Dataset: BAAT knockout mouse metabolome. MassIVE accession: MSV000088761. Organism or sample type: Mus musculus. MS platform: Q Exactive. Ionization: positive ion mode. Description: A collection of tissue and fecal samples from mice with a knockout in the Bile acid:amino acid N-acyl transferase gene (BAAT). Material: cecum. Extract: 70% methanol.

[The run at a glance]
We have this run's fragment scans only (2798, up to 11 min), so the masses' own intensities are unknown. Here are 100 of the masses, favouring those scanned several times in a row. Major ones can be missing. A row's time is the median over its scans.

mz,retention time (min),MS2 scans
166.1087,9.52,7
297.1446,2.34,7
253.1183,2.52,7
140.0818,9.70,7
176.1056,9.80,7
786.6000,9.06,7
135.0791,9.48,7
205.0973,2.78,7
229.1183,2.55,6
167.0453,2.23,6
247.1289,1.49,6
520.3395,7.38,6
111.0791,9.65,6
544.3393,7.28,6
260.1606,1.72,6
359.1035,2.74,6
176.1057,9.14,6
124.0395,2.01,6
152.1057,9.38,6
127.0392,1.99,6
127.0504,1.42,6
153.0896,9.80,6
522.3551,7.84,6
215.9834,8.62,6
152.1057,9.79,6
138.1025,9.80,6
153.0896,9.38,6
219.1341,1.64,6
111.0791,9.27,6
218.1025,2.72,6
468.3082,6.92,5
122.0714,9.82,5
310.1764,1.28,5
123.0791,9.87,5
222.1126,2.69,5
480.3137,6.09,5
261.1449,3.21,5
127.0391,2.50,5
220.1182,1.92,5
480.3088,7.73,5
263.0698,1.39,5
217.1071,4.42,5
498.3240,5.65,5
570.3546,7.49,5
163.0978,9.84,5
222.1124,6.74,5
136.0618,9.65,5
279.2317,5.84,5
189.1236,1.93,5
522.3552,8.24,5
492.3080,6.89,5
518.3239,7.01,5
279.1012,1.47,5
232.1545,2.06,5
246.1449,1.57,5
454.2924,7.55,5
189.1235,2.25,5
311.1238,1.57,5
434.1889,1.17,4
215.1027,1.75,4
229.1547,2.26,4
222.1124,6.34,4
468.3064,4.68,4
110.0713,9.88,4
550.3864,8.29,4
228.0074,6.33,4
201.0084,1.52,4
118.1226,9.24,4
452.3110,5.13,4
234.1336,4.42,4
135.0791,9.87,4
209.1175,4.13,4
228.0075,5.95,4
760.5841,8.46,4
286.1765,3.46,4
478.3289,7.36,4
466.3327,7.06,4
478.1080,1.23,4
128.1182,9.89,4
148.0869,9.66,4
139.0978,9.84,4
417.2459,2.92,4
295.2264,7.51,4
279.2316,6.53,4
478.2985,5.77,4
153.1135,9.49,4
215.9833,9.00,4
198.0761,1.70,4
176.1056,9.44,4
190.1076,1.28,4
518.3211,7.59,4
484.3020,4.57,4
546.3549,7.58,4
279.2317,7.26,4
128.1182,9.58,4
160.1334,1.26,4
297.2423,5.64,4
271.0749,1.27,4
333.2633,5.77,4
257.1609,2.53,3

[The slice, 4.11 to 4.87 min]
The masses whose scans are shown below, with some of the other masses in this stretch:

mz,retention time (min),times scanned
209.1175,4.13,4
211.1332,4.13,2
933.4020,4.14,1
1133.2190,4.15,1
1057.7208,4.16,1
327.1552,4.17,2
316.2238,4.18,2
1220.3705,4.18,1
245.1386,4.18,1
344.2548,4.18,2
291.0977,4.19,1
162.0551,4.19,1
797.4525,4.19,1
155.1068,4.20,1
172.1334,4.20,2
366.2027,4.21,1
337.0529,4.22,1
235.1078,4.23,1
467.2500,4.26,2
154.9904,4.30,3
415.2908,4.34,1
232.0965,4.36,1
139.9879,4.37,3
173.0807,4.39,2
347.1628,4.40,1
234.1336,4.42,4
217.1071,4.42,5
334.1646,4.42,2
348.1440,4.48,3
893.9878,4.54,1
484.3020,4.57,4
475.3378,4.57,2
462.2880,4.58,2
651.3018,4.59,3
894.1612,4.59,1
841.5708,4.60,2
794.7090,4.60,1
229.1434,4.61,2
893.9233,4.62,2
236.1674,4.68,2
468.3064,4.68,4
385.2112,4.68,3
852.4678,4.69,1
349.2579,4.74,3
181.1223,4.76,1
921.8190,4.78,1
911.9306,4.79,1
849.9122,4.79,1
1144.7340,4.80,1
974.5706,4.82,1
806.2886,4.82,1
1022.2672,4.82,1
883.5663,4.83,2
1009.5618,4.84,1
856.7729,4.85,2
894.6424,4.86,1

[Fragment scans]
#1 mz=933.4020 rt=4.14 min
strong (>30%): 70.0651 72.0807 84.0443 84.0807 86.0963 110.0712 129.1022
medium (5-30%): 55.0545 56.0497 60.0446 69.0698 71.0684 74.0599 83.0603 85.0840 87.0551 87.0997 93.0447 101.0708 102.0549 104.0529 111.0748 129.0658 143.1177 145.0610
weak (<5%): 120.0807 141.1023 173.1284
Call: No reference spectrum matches. No formula scored well. Fragments with one fitting formula: 145.0610 C5H9N2O3+, 143.1177 C7H15N2O+, 129.1022 C6H13N2O+, 129.0658 C5H9N2O2+, 110.0712 C5H8N3+, 102.0549 C4H8NO2+, 101.0708 C4H9N2O+, 93.0447 C5H5N2+, 87.0551 C3H7N2O+, 86.0963 C5H12N+, 84.0807 C5H10N+, 84.0443 C4H6NO+, 83.0603 C4H7N2+, 74.0599 C3H8NO+, 72.0807 C4H10N+, 70.0651 C4H8N+, 69.0698 C5H9+, 60.0446 C2H6NO+, 56.0497 C3H6N+, 55.0545 C4H7+. Often a marker: 110.0712 (histidine immonium), 86.0963 (leucine or isoleucine immonium), 84.0807 (lysine or pipecolate immonium); isomers are possible.

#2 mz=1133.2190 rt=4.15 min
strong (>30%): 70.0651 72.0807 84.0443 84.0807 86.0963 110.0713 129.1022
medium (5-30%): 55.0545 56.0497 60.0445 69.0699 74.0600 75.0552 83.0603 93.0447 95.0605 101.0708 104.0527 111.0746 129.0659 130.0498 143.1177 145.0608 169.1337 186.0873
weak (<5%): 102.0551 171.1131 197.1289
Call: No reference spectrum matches. No formula scored well. Fragments with one fitting formula: 169.1337 C9H17N2O+, 145.0608 C5H9N2O3+, 143.1177 C7H15N2O+, 130.0498 C5H8NO3+, 129.1022 C6H13N2O+, 129.0659 C5H9N2O2+, 110.0713 C5H8N3+, 101.0708 C4H9N2O+, 95.0605 C5H7N2+, 93.0447 C5H5N2+, 86.0963 C5H12N+, 84.0807 C5H10N+, 84.0443 C4H6NO+, 83.0603 C4H7N2+, 75.0552 C2H7N2O+, 74.0600 C3H8NO+, 72.0807 C4H10N+, 70.0651 C4H8N+, 69.0699 C5H9+, 60.0445 C2H6NO+, 56.0497 C3H6N+, 55.0545 C4H7+. Often a marker: 110.0713 (histidine immonium), 86.0963 (leucine or isoleucine immonium), 84.0807 (lysine or pipecolate immonium); isomers are possible.

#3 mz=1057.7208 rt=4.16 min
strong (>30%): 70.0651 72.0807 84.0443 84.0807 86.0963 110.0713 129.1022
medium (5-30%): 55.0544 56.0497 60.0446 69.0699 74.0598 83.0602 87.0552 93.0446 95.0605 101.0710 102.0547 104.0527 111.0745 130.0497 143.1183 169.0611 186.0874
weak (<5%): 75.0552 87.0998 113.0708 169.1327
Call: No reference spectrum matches. No formula scored well. Fragments with one fitting formula: 169.0611 C7H9N2O3+, 143.1183 C7H15N2O+, 130.0497 C5H8NO3+, 129.1022 C6H13N2O+, 110.0713 C5H8N3+, 102.0547 C4H8NO2+, 101.0710 C4H9N2O+, 95.0605 C5H7N2+, 93.0446 C5H5N2+, 87.0552 C3H7N2O+, 86.0963 C5H12N+, 84.0807 C5H10N+, 84.0443 C4H6NO+, 83.0602 C4H7N2+, 74.0598 C3H8NO+, 72.0807 C4H10N+, 70.0651 C4H8N+, 69.0699 C5H9+, 60.0446 C2H6NO+, 56.0497 C3H6N+, 55.0544 C4H7+. Often a marker: 110.0713 (histidine immonium), 86.0963 (leucine or isoleucine immonium), 84.0807 (lysine or pipecolate immonium); isomers are possible.

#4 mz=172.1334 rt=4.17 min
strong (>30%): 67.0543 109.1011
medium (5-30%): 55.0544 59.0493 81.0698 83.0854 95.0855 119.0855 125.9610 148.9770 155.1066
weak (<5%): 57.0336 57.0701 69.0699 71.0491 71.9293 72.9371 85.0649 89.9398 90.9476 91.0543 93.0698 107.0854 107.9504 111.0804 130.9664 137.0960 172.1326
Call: Ion C9H18NO2+, likely [M+NH4]+ of C9H14O2; structure open. Estimated probability 0.81.
Peaks: m/z 55.0544 C4H7+ loss of C5H11NO2 | m/z 59.0493 C3H7O+ loss of C6H11NO | m/z 67.0543 C5H7+ loss of C4H11NO2 | m/z 71.0491 C4H7O+ loss of C5H11NO | m/z 81.0698 C6H9+ loss of C3H9NO2 | m/z 83.0854 C6H11+ loss of C3H7NO2 | m/z 95.0855 C7H11+ loss of C2H7NO2 | m/z 109.1011 C8H13+ loss of CH5NO2 | m/z 119.0855 C9H11+ loss of 2 H2O + NH3 | m/z 137.0960 C9H13O+ loss of H2O + NH3 | m/z 155.1066 C9H15O2+ loss of NH3 | m/z 172.1326 precursor

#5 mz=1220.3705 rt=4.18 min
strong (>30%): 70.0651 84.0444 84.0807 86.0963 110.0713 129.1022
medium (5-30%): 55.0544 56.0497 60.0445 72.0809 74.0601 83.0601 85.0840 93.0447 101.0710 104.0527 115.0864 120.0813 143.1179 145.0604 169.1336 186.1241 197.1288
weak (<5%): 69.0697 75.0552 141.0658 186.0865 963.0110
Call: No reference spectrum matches. No formula scored well. Fragments with one fitting formula: 169.1336 C9H17N2O+, 145.0604 C5H9N2O3+, 143.1179 C7H15N2O+, 129.1022 C6H13N2O+, 120.0813 C8H10N+, 115.0864 C5H11N2O+, 110.0713 C5H8N3+, 101.0710 C4H9N2O+, 93.0447 C5H5N2+, 86.0963 C5H12N+, 84.0807 C5H10N+, 84.0444 C4H6NO+, 83.0601 C4H7N2+, 74.0601 C3H8NO+, 72.0809 C4H10N+, 70.0651 C4H8N+, 60.0445 C2H6NO+, 56.0497 C3H6N+, 55.0544 C4H7+. Often a marker: 110.0713 (histidine immonium), 86.0963 (leucine or isoleucine immonium), 84.0807 (lysine or pipecolate immonium); isomers are possible.

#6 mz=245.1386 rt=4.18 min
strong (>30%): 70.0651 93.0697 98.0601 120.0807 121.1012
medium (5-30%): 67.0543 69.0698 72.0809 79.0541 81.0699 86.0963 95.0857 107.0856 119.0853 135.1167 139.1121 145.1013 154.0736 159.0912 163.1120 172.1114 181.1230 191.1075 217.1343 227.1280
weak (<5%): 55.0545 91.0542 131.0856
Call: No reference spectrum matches. No formula scored well. Neutral losses: H2O to 227.1280. Fragments with one fitting formula: 172.1114 C12H14N+, 159.0912 C10H11N2+, 139.1121 C9H15O+, 135.1167 C10H15+, 121.1012 C9H13+, 120.0807 C8H10N+, 107.0856 C8H11+, 98.0601 C5H8NO+, 95.0857 C7H11+, 93.0697 C7H9+, 86.0963 C5H12N+, 81.0699 C6H9+, 79.0541 C6H7+, 72.0809 C4H10N+, 70.0651 C4H8N+, 69.0698 C5H9+, 67.0543 C5H7+. Often a marker: 120.0807 (phenylalanine immonium), 86.0963 (leucine or isoleucine immonium), 70.0651 (proline immonium); isomers are possible.

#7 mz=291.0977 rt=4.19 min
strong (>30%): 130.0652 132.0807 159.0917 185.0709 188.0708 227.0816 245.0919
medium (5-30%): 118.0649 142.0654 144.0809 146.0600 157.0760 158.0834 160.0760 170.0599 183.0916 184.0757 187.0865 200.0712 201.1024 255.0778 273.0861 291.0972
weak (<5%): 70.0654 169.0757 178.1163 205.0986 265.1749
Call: [M+H]+ of C14H14N2O5; best candidate, uncertain: Malonyltryptophan, O=C(O)CC(=O)NC(Cc1c[nH]c2ccccc12)C(=O)O. Estimated probability 0.68. Class: Carboxylic acids and derivatives.
Peaks: m/z 118.0649 C8H8N+ loss of C6H7NO5 | m/z 130.0652 C9H8N+ loss of C5H7NO5 | m/z 132.0807 C9H10N+ loss of C5H5NO5 | m/z 142.0654 C10H8N+ loss of C4H7NO5 | m/z 144.0809 C10H10N+ loss of C4H5NO5 | m/z 146.0600 C9H8NO+ loss of C5H7NO4 | m/z 157.0760 C10H9N2+ loss of C4H6O5 | m/z 159.0917 C10H11N2+ loss of C4H4O5 | m/z 160.0760 C10H10NO+ loss of C4H5NO4 | m/z 169.0757 C11H9N2+ loss of C3H6O5 | m/z 170.0599 C11H8NO+ loss of C3H7NO4 | m/z 183.0916 C12H11N2+ loss of C2H4O5 | m/z 184.0757 C12H10NO+ loss of C2H5NO4 | m/z 185.0709 C11H9N2O+ loss of C3H6O4 | m/z 187.0865 C11H11N2O+ loss of C3H4O4 | m/z 188.0708 C11H10NO2+ loss of C3H5NO3 | m/z 200.0712 C12H10NO2+ loss of C2H5NO3 | m/z 201.1024 C12H13N2O+ loss of C2H2O4 | m/z 227.0816 C13H11N2O2+ loss of CH2O2 + H2O | m/z 245.0919 C13H13N2O3+ loss of CH2O2 | m/z 273.0861 C14H13N2O4+ loss of H2O | m/z 291.0972 precursor
Candidates for C14H14N2O5 [M+H]+, with the chance of each: Malonyltryptophan, O=C(O)CC(=O)NC(Cc1c[nH]c2ccccc12)C(=O)O 68% | something else 32%

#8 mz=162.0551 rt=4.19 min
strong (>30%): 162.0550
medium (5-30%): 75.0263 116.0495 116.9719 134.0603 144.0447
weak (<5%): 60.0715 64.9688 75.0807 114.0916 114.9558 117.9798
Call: Ion C9H8NO2+, likely [M+H]+ of C9H7NO2; structure open.

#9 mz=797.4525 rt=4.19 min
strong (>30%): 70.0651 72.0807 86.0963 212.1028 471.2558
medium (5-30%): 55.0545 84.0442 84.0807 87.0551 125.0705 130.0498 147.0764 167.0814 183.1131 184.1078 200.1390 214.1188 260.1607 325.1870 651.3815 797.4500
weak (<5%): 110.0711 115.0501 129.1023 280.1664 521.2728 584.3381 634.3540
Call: Ion C35H61N10O11+, likely [M+H]+ of C35H60N10O11; structure open. Estimated probability 0.76.
Peaks: m/z 55.0545 C4H7+ | m/z 70.0651 C4H8N+ | m/z 72.0807 C4H10N+ | m/z 84.0442 C4H6NO+ | m/z 84.0807 C5H10N+ | m/z 86.0963 C5H12N+ | m/z 87.0551 C3H7N2O+ | m/z 125.0705 C6H9N2O+ | m/z 130.0498 C5H8NO3+ | m/z 147.0764 C5H11N2O3+ | m/z 167.0814 C8H11N2O2+ | m/z 183.1131 C9H15N2O2+ | m/z 184.1078 C8H14N3O2+ | m/z 200.1390 C9H18N3O2+ | m/z 212.1028 C9H14N3O3+ | m/z 214.1188 C9H16N3O3+ | m/z 280.1664 C14H22N3O3+ | m/z 325.1870 C15H25N4O4+ | m/z 651.3815 C30H51N8O8+ loss of C5H10N2O3 | m/z 797.4500 precursor

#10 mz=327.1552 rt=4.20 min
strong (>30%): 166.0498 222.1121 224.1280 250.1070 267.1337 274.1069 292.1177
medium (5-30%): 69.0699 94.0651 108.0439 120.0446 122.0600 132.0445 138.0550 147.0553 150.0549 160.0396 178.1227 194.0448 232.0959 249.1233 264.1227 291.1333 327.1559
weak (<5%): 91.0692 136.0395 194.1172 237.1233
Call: Ion C15H23N2O6+, likely [M+H]+ of C15H22N2O6; structure open. Estimated probability 0.86.
Peaks: m/z 69.0699 C5H9+ | m/z 94.0651 C6H8N+ | m/z 108.0439 C6H6NO+ | m/z 120.0446 C7H6NO+ | m/z 122.0600 C7H8NO+ | m/z 132.0445 C8H6NO+ loss of C7H17NO5 | m/z 136.0395 C7H6NO2+ loss of C8H17NO4 | m/z 138.0550 C7H8NO2+ loss of C8H15NO4 | m/z 147.0553 C8H7N2O+ loss of C7H16O5 | m/z 150.0549 C8H8NO2+ loss of C7H15NO4 | m/z 160.0396 C9H6NO2+ | m/z 166.0498 C8H8NO3+ loss of C7H15NO3 | m/z 178.1227 C11H16NO+ loss of C4H7NO5 | m/z 194.0448 C9H8NO4+ loss of C6H15NO2 | m/z 194.1172 C11H16NO2+ loss of C4H7NO4 | m/z 222.1121 C12H16NO3+ loss of C3H7NO3 | m/z 224.1280 C12H18NO3+ loss of C3H5NO3 | m/z 232.0959 C13H14NO3+ | m/z 237.1233 C12H17N2O3+ loss of C3H6O3 | m/z 249.1233 C13H17N2O3+ loss of C2H6O3 | m/z 250.1070 C13H16NO4+ loss of C2H7NO2 | m/z 264.1227 C14H18NO4+ loss of CH5NO2 | m/z 267.1337 C13H19N2O4+ loss of C2H4O2 | m/z 274.1069 C15H16NO4+ loss of 2 H2O + NH3 | m/z 291.1333 C15H19N2O4+ loss of 2 H2O | m/z 292.1177 C15H18NO5+ loss of H2O + NH3 | m/z 327.1559 precursor

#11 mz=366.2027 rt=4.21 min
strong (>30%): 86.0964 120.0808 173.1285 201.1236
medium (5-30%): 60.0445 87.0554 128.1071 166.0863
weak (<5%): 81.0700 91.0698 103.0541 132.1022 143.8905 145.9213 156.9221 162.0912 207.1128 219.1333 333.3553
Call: Tentatively Ser-Leu-Phe, CC(C)CC(NC(=O)C(N)CO)C(=O)NC(Cc1ccccc1)C(=O)O or a related isomer (C18H27N3O5, [M+H]+). Estimated probability 0.53.
Peaks: m/z 60.0445 C2H6NO+ | m/z 86.0964 C5H12N+ | m/z 87.0554 C3H7N2O+ | m/z 120.0808 C8H10N+ | m/z 128.1071 C7H14NO+ | m/z 166.0863 C9H12NO2+ | m/z 173.1285 C8H17N2O2+ loss of C10H11NO3 | m/z 201.1236 C9H17N2O3+ loss of C9H11NO2 | m/z 207.1128 C11H15N2O2+ loss of C7H13NO3
Candidates for C18H27N3O5 [M+H]+, with the chance of each: Ser-Leu-Phe, CC(C)CC(NC(=O)C(N)CO)C(=O)NC(Cc1ccccc1)C(=O)O 26% | Ser-Ile-Phe, CCC(C)C(NC(=O)C(N)CO)C(=O)NC(Cc1ccccc1)C(=O)O 7% | something else 67%

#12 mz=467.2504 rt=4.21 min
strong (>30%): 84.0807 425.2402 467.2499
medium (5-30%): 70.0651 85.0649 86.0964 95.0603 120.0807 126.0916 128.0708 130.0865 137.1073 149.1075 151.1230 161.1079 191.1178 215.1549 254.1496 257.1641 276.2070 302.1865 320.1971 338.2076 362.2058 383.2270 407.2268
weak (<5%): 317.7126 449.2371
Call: Best ion formula, uncertain: C22H35N4O7+. This scan alone may not settle the call. Estimated probability 0.84.
Peaks: m/z 70.0651 C4H8N+ | m/z 84.0807 C5H10N+ | m/z 85.0649 C5H9O+ | m/z 86.0964 C5H12N+ | m/z 95.0603 C5H7N2+ | m/z 120.0807 C8H10N+ | m/z 126.0916 C7H12NO+ | m/z 128.0708 C6H10NO2+ | m/z 130.0865 C6H12NO2+ | m/z 137.1073 C8H13N2+ | m/z 149.1075 C9H13N2+ | m/z 151.1230 C9H15N2+ | m/z 161.1079 C10H13N2+ | m/z 191.1178 C11H15N2O+ | m/z 215.1549 C14H19N2+ | m/z 254.1496 C12H20N3O3+ | m/z 257.1641 C16H21N2O+ | m/z 276.2070 C16H26N3O+ loss of C6H9NO6 | m/z 302.1865 C17H24N3O2+ loss of C5H11NO5 | m/z 320.1971 C17H26N3O3+ loss of C5H9NO4 | m/z 338.2076 C17H28N3O4+ loss of C5H7NO3 | m/z 425.2402 C20H33N4O6+ loss of C2H2O | m/z 467.2499 precursor

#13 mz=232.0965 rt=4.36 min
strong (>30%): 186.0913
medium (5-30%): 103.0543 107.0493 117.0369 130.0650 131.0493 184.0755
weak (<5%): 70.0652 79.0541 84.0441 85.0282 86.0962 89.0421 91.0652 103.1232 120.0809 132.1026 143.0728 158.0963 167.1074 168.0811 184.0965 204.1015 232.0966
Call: Ion formula C13H14NO3+; adduct and structure open. Estimated probability 0.99.
Peaks: m/z 79.0541 C6H7+ loss of C7H7NO3 | m/z 103.0543 C8H7+ loss of C5H7NO3 | m/z 107.0493 C7H7O+ loss of C6H7NO2 | m/z 120.0809 C8H10N+ loss of C5H4O3 | m/z 130.0650 C9H8N+ loss of C4H6O3 | m/z 131.0493 C9H7O+ loss of C4H7NO2 | m/z 184.0755 C12H10NO+ loss of CH4O2 | m/z 186.0913 C12H12NO+ loss of CH2O2 | m/z 232.0966 precursor
Candidates for C13H13NO3 [M+H]+, with the chance of each: 2-(furan-2-ylamino)-3-phenylpropanoic acid, O=C(O)C(Cc1ccccc1)Nc1ccco1 8% | O=C(O)C(Cc1ccccc1)N1CC=CC1=O (in silico) 4% | something else 88%

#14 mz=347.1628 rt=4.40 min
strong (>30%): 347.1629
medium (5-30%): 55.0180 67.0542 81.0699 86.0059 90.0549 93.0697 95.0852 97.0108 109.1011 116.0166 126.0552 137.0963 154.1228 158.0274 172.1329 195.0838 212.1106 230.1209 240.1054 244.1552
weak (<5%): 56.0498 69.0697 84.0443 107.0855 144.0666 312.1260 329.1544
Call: Ion C15H27N2O5S+, likely [M+H]+ of C15H26N2O5S; structure open. Estimated probability 0.83.
Peaks: m/z 55.0180 C3H3O+ | m/z 56.0498 C3H6N+ | m/z 67.0542 C5H7+ | m/z 69.0697 C5H9+ | m/z 81.0699 C6H9+ | m/z 84.0443 C4H6NO+ | m/z 86.0059 C3H4NS+ | m/z 90.0549 C3H8NO2+ | m/z 93.0697 C7H9+ | m/z 95.0852 C7H11+ | m/z 97.0108 C5H5S+ | m/z 107.0855 C8H11+ | m/z 109.1011 C8H13+ | m/z 116.0166 C4H6NOS+ | m/z 126.0552 C6H8NO2+ | m/z 137.0963 C9H13O+ | m/z 154.1228 C9H16NO+ loss of C6H11NO4S | m/z 158.0274 C6H8NO2S+ loss of C9H19NO3 | m/z 172.1329 C9H18NO2+ loss of C6H9NO3S | m/z 195.0838 C11H15OS+ loss of C4H12N2O4 | m/z 212.1106 C11H18NOS+ loss of C4H9NO4 | m/z 230.1209 C11H20NO2S+ loss of C4H7NO3 | m/z 240.1054 C12H18NO2S+ loss of C3H9NO3 | m/z 244.1552 C12H22NO4+ loss of C3H5NOS | m/z 312.1260 C15H22NO4S+ loss of H2O + NH3 | m/z 347.1629 precursor
Candidates for C15H26N2O5S [M+H]+, with the chance of each: O=C(O)CCCCCCCC1NC(C(=O)NCCC(=O)O)CS1 (in silico) 11% | something else 89%

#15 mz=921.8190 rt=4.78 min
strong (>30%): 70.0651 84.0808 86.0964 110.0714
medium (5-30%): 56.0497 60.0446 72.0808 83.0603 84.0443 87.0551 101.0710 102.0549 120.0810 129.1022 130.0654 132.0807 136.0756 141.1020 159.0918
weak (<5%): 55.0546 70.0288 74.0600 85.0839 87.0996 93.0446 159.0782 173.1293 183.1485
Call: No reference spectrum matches. No formula scored well. Fragments with one fitting formula: 159.0918 C10H11N2+, 141.1020 C7H13N2O+, 136.0756 C8H10NO+, 132.0807 C9H10N+, 130.0654 C9H8N+, 129.1022 C6H13N2O+, 120.0810 C8H10N+, 110.0714 C5H8N3+, 102.0549 C4H8NO2+, 101.0710 C4H9N2O+, 87.0551 C3H7N2O+, 86.0964 C5H12N+, 84.0808 C5H10N+, 84.0443 C4H6NO+, 83.0603 C4H7N2+, 72.0808 C4H10N+, 70.0651 C4H8N+, 60.0446 C2H6NO+, 56.0497 C3H6N+. Often a marker: 110.0714 (histidine immonium), 86.0964 (leucine or isoleucine immonium), 84.0808 (lysine or pipecolate immonium); isomers are possible.

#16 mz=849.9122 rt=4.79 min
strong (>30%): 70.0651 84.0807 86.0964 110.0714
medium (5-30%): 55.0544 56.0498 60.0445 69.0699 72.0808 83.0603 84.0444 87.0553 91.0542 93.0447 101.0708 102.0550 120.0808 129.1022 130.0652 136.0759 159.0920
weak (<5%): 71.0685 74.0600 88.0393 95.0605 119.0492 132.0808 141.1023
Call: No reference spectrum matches. No formula scored well. Fragments with one fitting formula: 159.0920 C10H11N2+, 136.0759 C8H10NO+, 130.0652 C9H8N+, 129.1022 C6H13N2O+, 120.0808 C8H10N+, 110.0714 C5H8N3+, 102.0550 C4H8NO2+, 101.0708 C4H9N2O+, 93.0447 C5H5N2+, 91.0542 C7H7+, 87.0553 C3H7N2O+, 86.0964 C5H12N+, 84.0807 C5H10N+, 84.0444 C4H6NO+, 83.0603 C4H7N2+, 72.0808 C4H10N+, 70.0651 C4H8N+, 69.0699 C5H9+, 60.0445 C2H6NO+, 56.0498 C3H6N+, 55.0544 C4H7+. Often a marker: 136.0759 (tyrosine immonium), 120.0808 (phenylalanine immonium), 110.0714 (histidine immonium); isomers are possible.

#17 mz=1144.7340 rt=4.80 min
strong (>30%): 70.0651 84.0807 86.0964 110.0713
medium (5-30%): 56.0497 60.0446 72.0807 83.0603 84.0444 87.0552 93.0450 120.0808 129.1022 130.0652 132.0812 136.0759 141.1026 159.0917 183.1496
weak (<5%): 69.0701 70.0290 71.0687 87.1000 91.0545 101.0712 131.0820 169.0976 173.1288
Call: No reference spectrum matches. No formula scored well. Fragments with one fitting formula: 159.0917 C10H11N2+, 141.1026 C7H13N2O+, 136.0759 C8H10NO+, 132.0812 C9H10N+, 130.0652 C9H8N+, 129.1022 C6H13N2O+, 120.0808 C8H10N+, 110.0713 C5H8N3+, 93.0450 C5H5N2+, 87.0552 C3H7N2O+, 86.0964 C5H12N+, 84.0807 C5H10N+, 84.0444 C4H6NO+, 83.0603 C4H7N2+, 72.0807 C4H10N+, 70.0651 C4H8N+, 60.0446 C2H6NO+, 56.0497 C3H6N+. Often a marker: 136.0759 (tyrosine immonium), 110.0713 (histidine immonium), 86.0964 (leucine or isoleucine immonium); isomers are possible.

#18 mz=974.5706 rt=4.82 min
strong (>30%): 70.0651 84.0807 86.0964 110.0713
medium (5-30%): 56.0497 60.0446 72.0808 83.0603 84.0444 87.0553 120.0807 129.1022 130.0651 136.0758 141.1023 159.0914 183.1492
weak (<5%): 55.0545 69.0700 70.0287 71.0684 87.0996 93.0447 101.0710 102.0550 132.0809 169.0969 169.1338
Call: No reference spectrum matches. No formula scored well. Fragments with one fitting formula: 159.0914 C10H11N2+, 141.1023 C7H13N2O+, 136.0758 C8H10NO+, 130.0651 C9H8N+, 129.1022 C6H13N2O+, 120.0807 C8H10N+, 110.0713 C5H8N3+, 87.0553 C3H7N2O+, 86.0964 C5H12N+, 84.0807 C5H10N+, 84.0444 C4H6NO+, 83.0603 C4H7N2+, 72.0808 C4H10N+, 70.0651 C4H8N+, 60.0446 C2H6NO+, 56.0497 C3H6N+. Often a marker: 110.0713 (histidine immonium), 86.0964 (leucine or isoleucine immonium), 84.0807 (lysine or pipecolate immonium); isomers are possible.

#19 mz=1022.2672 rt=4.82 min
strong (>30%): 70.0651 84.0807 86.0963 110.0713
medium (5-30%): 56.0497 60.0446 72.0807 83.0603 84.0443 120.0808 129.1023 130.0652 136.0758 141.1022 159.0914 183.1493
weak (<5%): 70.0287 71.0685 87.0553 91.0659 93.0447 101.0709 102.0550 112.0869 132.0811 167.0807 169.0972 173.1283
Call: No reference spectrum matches. No formula scored well. Fragments with one fitting formula: 159.0914 C10H11N2+, 141.1022 C7H13N2O+, 136.0758 C8H10NO+, 130.0652 C9H8N+, 129.1023 C6H13N2O+, 120.0808 C8H10N+, 110.0713 C5H8N3+, 86.0963 C5H12N+, 84.0807 C5H10N+, 84.0443 C4H6NO+, 83.0603 C4H7N2+, 72.0807 C4H10N+, 70.0651 C4H8N+, 60.0446 C2H6NO+, 56.0497 C3H6N+. Often a marker: 136.0758 (tyrosine immonium), 110.0713 (histidine immonium), 86.0963 (leucine or isoleucine immonium); isomers are possible.

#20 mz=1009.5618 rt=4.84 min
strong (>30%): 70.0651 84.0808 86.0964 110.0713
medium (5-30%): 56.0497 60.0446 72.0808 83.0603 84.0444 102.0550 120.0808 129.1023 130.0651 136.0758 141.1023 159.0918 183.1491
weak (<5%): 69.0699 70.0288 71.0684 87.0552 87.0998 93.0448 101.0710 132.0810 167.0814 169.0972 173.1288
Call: Best ion formula, uncertain: C54H86N2NaO10S2+. Another ion of the same compound would help confirm this. Estimated probability 0.62.
Peaks: m/z 56.0497 C3H6N+ | m/z 60.0446 C2H6NO+ | m/z 70.0651 C4H8N+ | m/z 72.0808 C4H10N+ | m/z 83.0603 C4H7N2+ | m/z 84.0444 C4H6NO+ | m/z 84.0808 C5H10N+ | m/z 86.0964 C5H12N+ | m/z 87.0552 C3H7N2O+ | m/z 93.0448 C5H5N2+ | m/z 102.0550 C4H8NO2+ | m/z 120.0808 C8H10N+ | m/z 129.1023 C6H13N2O+ | m/z 130.0651 C9H8N+ | m/z 132.0810 C9H10N+ | m/z 136.0758 C8H10NO+ | m/z 141.1023 C7H13N2O+ | m/z 159.0918 C10H11N2+ | m/z 169.0972 C8H13N2O2+ | m/z 183.1491 C10H19N2O+

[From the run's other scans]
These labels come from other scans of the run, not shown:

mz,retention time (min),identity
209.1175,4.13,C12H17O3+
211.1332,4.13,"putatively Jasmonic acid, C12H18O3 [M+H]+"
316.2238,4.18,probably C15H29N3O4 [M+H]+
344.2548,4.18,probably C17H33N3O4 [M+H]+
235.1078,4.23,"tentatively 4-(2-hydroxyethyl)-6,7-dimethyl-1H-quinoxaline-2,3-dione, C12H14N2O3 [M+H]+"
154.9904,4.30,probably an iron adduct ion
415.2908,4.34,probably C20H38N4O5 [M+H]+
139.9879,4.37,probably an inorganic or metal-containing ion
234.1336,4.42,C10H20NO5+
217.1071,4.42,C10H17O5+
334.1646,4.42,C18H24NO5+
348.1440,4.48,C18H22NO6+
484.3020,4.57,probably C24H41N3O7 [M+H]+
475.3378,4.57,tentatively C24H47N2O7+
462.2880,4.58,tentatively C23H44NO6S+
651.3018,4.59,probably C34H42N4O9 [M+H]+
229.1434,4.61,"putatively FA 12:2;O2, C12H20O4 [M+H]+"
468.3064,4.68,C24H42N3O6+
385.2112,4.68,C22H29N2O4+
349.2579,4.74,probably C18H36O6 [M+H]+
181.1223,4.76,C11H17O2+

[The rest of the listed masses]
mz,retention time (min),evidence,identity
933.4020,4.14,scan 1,unassigned
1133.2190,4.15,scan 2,unassigned
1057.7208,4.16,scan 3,unassigned
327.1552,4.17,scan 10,probably C15H22N2O6 [M+H]+
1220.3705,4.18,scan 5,unassigned
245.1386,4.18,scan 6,unassigned
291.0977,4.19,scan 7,"tentatively Malonyltryptophan, C14H14N2O5 [M+H]+"
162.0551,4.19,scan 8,probably C9H7NO2 [M+H]+
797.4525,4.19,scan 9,probably C35H60N10O11 [M+H]+
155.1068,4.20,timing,probably [M+H]+ of the molecule that gives 172.1334 (C9H14O2)
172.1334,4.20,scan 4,probably C9H14O2 [M+NH4]+
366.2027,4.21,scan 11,"tentatively Ser-Leu-Phe or an isomer, C18H27N3O5 [M+H]+"
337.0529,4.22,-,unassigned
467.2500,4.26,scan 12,tentatively C22H35N4O7+
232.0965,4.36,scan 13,C13H14NO3+
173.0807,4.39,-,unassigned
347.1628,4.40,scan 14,probably C15H26N2O5S [M+H]+
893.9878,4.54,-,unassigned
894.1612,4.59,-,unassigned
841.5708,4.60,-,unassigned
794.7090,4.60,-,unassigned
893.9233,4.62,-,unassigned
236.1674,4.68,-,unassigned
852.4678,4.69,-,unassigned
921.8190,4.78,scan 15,unassigned
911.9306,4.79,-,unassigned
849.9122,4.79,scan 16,unassigned
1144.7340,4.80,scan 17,unassigned
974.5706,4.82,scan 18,unassigned
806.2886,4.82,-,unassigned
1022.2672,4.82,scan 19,unassigned
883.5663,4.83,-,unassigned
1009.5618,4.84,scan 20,tentatively C54H86N2NaO10S2+
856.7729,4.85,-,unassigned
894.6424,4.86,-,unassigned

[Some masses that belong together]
- At 4.20 min, 2 masses probably come from one molecule, C9H14O2: 172.1334 [M+NH4]+ and 155.1068 [M+H]+.